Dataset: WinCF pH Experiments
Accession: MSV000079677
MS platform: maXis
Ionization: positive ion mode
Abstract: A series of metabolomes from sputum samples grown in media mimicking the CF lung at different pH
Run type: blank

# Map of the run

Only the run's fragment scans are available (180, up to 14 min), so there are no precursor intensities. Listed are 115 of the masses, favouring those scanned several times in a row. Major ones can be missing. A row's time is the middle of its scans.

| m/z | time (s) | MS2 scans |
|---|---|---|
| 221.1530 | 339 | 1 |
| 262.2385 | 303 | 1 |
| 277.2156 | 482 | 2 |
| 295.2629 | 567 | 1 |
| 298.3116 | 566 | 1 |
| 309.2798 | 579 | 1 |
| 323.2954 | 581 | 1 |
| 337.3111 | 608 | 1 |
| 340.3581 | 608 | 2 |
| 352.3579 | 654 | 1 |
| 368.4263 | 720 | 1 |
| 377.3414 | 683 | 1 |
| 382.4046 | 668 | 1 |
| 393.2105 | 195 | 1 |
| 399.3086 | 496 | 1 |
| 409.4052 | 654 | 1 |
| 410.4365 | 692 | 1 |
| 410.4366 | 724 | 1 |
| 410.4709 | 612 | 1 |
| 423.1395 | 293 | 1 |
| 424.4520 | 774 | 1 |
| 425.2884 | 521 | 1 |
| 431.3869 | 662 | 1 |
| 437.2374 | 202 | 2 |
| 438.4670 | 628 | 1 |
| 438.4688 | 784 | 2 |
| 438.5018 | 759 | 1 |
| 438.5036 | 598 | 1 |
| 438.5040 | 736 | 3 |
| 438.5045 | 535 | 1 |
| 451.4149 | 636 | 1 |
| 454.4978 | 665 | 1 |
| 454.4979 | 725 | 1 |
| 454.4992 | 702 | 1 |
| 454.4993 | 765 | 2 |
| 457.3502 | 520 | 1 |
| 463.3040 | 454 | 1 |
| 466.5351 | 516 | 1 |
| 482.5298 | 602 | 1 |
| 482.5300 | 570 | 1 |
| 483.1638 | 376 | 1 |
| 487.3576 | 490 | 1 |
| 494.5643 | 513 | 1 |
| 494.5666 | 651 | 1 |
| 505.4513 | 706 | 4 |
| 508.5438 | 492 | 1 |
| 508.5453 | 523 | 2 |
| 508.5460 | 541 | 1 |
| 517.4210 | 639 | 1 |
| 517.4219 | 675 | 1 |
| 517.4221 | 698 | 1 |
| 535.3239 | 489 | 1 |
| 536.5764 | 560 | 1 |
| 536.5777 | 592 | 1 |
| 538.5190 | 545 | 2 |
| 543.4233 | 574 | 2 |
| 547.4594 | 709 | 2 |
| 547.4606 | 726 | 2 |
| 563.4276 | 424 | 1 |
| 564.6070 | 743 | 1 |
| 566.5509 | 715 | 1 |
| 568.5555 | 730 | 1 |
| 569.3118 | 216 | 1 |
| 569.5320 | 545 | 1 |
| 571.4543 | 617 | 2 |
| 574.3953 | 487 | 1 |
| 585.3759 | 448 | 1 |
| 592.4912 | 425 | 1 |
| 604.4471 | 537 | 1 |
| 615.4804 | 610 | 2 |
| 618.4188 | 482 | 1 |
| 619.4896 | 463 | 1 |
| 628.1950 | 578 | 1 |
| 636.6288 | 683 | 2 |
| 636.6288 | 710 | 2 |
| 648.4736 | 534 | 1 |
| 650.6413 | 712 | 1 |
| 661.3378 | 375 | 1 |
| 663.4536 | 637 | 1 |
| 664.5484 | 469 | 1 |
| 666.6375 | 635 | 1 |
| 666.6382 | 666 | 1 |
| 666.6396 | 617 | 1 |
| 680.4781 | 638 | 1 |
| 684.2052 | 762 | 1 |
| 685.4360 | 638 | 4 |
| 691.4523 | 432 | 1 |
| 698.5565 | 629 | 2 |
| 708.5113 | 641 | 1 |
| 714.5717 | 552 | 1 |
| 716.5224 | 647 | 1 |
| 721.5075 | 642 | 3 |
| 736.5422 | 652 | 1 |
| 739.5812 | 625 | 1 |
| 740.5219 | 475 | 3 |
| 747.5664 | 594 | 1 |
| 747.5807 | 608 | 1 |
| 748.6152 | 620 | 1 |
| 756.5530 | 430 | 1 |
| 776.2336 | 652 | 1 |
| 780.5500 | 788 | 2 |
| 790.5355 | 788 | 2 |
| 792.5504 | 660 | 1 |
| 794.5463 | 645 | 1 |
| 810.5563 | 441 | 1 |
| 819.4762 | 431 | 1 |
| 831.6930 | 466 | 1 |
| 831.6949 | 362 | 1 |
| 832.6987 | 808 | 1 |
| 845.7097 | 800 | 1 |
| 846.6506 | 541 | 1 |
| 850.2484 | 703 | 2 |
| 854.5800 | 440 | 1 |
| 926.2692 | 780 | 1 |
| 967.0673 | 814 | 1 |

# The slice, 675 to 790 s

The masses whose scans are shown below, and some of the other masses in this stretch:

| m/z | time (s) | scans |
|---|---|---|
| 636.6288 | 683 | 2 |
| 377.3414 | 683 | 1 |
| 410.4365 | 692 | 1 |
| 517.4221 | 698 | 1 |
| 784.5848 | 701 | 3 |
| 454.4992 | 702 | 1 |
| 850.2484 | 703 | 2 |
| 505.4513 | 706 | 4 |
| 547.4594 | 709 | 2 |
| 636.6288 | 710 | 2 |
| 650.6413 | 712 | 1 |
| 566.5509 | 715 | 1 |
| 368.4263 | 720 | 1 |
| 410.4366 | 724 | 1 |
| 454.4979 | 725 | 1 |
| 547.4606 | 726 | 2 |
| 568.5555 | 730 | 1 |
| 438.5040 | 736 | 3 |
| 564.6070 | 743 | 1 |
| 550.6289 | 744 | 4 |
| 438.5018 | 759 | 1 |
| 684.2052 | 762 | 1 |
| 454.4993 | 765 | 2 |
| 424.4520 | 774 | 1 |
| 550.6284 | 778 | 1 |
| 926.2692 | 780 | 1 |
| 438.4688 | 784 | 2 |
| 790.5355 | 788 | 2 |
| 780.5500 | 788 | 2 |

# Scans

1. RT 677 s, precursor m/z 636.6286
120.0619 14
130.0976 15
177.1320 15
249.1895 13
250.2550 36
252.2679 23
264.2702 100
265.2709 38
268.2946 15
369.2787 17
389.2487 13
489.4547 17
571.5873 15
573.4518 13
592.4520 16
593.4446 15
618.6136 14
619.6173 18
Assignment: [M+H]+ of Cer 41:1;O2, C41H81NO3 (rule-based lipid annotation).
Peaks:
  m/z 252.2679 C17H34N+
  m/z 618.6136 C41H80NO2+ loss of H2O

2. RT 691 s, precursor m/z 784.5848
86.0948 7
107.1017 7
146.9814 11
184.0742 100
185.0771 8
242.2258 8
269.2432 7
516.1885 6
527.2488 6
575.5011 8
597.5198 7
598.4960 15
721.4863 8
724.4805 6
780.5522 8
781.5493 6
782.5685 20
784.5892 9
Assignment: Likely the lipid PC 36:3 (C44H82NO8P, [M+H]+). Confidence 0.74.
Peaks:
  m/z 184.0742 C5H15NO4P+
  m/z 575.5011 C37H67O4+
  m/z 597.5198 C40H69O3+
  m/z 598.4960 C35H69NO4P+
  m/z 784.5892 C44H83NO8P+ precursor

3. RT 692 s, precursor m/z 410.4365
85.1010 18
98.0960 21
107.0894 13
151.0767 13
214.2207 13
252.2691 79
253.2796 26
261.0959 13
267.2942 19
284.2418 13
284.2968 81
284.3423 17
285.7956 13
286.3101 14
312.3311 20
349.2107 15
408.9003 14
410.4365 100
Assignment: Ion formula probably C27H56NO+.

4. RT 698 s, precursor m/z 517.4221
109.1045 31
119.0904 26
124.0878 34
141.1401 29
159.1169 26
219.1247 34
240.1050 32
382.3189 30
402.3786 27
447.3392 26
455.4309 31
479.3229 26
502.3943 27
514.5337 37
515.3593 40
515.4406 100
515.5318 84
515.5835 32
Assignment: Low-mass fragments fit 159.1169 C12H15+.

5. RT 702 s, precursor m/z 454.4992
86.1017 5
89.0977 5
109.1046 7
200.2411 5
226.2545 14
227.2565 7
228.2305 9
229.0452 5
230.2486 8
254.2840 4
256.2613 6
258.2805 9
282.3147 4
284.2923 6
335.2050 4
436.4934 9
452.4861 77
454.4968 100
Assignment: The ion is C30H64NO+. This scan alone may not settle the call.

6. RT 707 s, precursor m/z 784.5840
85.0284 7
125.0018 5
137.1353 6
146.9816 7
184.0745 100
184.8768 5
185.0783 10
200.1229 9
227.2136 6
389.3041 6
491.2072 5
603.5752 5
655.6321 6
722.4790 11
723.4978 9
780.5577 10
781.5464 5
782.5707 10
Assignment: Likely formula C44H82NO8P ([M+H]+, ion C44H83NO8P+). Confidence 0.94.
Peaks:
  m/z 85.0284 C4H5O2+
  m/z 389.3041 C25H41O3+

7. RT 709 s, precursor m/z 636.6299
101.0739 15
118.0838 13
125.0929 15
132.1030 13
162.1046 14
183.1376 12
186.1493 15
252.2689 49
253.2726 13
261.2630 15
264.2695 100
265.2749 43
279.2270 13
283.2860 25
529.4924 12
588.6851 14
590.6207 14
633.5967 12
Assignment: Likely the lipid Cer 41:1;O2 (C41H81NO3, [M+H]+).

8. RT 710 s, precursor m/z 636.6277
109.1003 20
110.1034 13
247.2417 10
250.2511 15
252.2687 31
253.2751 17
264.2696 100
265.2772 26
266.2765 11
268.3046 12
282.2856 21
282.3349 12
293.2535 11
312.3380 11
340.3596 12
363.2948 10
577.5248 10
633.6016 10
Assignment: Likely formula C41H81NO3 ([M+H]+, ion C41H82NO3+). Confidence 0.79. Likely class: Sphingolipids.
Peaks:
  m/z 109.1003 C8H13+
  m/z 247.2417 C18H31+
  m/z 250.2511 C17H32N+
  m/z 252.2687 C17H34N+
  m/z 264.2696 C18H34N+

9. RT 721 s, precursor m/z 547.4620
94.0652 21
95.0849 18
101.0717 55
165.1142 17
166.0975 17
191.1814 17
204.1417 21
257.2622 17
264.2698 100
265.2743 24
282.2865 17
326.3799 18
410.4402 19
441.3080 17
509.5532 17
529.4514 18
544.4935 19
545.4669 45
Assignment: Neutral losses: H2O to 529.4514. Low-mass fragments fit 101.0717 C4H9N2O+, 95.0849 C7H11+, 94.0652 C6H8N+.

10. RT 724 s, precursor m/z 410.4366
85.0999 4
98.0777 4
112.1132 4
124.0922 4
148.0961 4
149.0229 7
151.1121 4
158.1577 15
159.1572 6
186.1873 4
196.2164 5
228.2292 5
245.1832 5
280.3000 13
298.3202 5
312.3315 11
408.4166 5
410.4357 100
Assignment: Ion formula probably C27H56NO+. This scan alone may not settle the call.

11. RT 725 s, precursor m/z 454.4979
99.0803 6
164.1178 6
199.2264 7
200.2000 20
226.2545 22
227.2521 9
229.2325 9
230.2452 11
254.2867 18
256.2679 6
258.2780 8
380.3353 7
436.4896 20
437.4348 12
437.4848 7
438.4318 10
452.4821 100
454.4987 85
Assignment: Ion formula probably C30H64NO+.

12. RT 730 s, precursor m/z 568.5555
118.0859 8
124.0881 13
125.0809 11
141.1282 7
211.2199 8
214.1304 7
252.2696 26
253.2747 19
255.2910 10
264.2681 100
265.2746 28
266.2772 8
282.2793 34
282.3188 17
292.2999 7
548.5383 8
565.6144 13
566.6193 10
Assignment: Likely the lipid Cer 36:1;O2 (C36H71NO3, [M+H]+). The selected precursor is its M+2 isotope peak. Confidence 0.73.

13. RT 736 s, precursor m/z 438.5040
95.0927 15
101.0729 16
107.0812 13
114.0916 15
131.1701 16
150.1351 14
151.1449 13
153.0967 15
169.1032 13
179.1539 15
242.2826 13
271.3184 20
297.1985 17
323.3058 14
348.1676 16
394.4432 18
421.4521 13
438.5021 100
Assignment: Ion formula probably C30H64N+. Some main peaks are unassigned, so the spectrum may be mixed.

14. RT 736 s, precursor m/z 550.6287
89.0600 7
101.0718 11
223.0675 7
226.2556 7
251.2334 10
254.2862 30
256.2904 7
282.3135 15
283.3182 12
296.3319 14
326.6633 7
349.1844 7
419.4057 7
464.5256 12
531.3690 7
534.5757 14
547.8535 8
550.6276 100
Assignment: Ion formula probably C38H80N+.

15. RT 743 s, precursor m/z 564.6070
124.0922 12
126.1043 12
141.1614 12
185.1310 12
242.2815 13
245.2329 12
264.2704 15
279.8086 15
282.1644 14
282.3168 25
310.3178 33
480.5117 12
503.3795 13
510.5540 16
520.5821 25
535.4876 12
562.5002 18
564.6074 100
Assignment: Ion formula probably C38H78NO+. This scan alone may not settle the call. Some main peaks are unassigned, so the spectrum may be mixed.

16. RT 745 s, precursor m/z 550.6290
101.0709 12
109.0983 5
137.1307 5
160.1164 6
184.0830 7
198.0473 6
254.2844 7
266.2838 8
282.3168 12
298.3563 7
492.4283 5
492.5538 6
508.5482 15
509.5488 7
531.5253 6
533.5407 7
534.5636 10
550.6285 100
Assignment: Ion formula probably C38H80N+.

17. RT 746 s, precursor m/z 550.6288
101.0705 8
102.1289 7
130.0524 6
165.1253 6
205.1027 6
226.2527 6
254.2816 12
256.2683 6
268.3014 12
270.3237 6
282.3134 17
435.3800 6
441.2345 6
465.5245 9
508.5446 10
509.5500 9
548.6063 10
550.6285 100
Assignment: Ion formula probably C38H80N+.

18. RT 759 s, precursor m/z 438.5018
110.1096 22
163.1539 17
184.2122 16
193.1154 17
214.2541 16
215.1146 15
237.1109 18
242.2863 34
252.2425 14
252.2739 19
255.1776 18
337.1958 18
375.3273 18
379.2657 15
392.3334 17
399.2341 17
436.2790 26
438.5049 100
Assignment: Ion formula probably C30H64N+. This scan alone may not settle the call. Some main peaks are unassigned, so the spectrum may be mixed.

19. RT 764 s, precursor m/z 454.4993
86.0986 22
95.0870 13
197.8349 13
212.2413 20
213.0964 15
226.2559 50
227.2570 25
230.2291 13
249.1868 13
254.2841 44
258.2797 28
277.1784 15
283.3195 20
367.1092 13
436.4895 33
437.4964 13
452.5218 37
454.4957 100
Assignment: Ion formula probably C30H64NO+. Some main peaks are unassigned, so the spectrum may be mixed.

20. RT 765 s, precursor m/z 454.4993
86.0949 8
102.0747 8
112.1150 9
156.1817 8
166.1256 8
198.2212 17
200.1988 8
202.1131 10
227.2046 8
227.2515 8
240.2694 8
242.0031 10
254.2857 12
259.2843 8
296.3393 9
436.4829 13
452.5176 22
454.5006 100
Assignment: Ion formula probably C30H64NO+. This scan alone may not settle the call.

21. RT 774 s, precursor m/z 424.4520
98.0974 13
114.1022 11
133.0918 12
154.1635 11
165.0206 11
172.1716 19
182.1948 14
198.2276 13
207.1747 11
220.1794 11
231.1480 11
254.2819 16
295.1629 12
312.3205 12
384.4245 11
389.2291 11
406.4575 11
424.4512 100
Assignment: Ion formula probably C28H58NO+. This scan alone may not settle the call.

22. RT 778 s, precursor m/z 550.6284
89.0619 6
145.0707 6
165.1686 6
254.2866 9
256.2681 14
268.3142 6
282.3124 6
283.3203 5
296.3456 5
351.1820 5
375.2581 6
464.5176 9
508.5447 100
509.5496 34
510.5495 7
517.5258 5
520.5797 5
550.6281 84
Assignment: Ion formula probably C38H80N+. Some main peaks are unassigned, so the spectrum may be mixed.

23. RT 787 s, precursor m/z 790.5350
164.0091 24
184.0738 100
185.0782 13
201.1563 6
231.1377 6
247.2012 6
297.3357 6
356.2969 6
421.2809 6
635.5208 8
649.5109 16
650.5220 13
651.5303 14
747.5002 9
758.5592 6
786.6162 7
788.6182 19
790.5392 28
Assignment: Ion formula probably C45H77NO8P+. Confidence 0.57.
Peaks:
  m/z 184.0738 C5H15NO4P+
  m/z 231.1377 C15H19O2+
  m/z 651.5303 C43H71O4+
  m/z 790.5392 C45H77NO8P+ precursor

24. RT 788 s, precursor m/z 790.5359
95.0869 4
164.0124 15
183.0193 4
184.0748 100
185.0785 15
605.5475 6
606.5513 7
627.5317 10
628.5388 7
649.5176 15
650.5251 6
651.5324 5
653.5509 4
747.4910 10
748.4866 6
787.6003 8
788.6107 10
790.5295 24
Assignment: Ion formula probably C45H77NO8P+. Confidence 0.71. Likely class: Glycerophospholipids.
Peaks:
  m/z 183.0193 C8H8O3P+
  m/z 184.0748 C12H10NO+
  m/z 605.5475 C39H73O4+
  m/z 627.5317 C41H71O4+
  m/z 649.5176 C43H69O4+
  m/z 650.5251 C39H73NO4P+
  m/z 651.5324 C43H71O4+
  m/z 653.5509 C43H73O4+
  m/z 747.4910 C43H72O8P+ loss of C2H5N
  m/z 748.4866 C42H71NO8P+ loss of C3H6
  m/z 790.5295 C45H77NO8P+ precursor

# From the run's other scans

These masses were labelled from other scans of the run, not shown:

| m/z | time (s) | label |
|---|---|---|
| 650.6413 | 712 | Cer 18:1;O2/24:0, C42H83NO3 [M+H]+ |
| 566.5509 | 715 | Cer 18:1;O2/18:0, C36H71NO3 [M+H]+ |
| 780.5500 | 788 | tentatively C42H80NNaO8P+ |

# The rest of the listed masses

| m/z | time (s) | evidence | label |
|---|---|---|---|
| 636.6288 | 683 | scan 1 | Cer 41:1;O2, C41H81NO3 [M+H]+ |
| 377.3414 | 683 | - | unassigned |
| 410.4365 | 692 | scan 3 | tentatively C27H56NO+ |
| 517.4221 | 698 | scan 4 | unassigned |
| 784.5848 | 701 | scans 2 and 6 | likely PC 36:3, C44H82NO8P [M+H]+ |
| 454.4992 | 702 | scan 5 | probably C30H64NO+ |
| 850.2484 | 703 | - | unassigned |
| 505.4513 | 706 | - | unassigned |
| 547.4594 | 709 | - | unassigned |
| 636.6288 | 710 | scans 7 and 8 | likely Cer 41:1;O2, C41H81NO3 [M+H]+ |
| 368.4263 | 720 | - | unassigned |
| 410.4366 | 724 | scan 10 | tentatively C27H56NO+ |
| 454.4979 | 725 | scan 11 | tentatively C30H64NO+ |
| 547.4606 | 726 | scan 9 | unassigned |
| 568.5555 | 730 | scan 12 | perhaps an isotope peak of C36H72NO3+ |
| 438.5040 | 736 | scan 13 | tentatively C30H64N+ (the spectrum may be mixed) |
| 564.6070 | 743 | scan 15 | tentatively C38H78NO+ (the spectrum may be mixed) |
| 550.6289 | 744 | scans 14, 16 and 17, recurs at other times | tentatively C38H80N+ (perhaps background, or a peak's tail) |
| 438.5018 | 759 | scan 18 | tentatively C30H64N+ (the spectrum may be mixed) |
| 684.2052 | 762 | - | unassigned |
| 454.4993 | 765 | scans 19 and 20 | tentatively C30H64NO+ (the spectrum may be mixed) |
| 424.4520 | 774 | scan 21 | tentatively C28H58NO+ |
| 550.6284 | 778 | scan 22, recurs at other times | tentatively C38H80N+ (the spectrum may be mixed) (perhaps background, or a peak's tail) |
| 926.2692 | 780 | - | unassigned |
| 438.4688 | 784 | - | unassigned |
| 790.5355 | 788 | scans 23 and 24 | tentatively C45H77NO8P+ |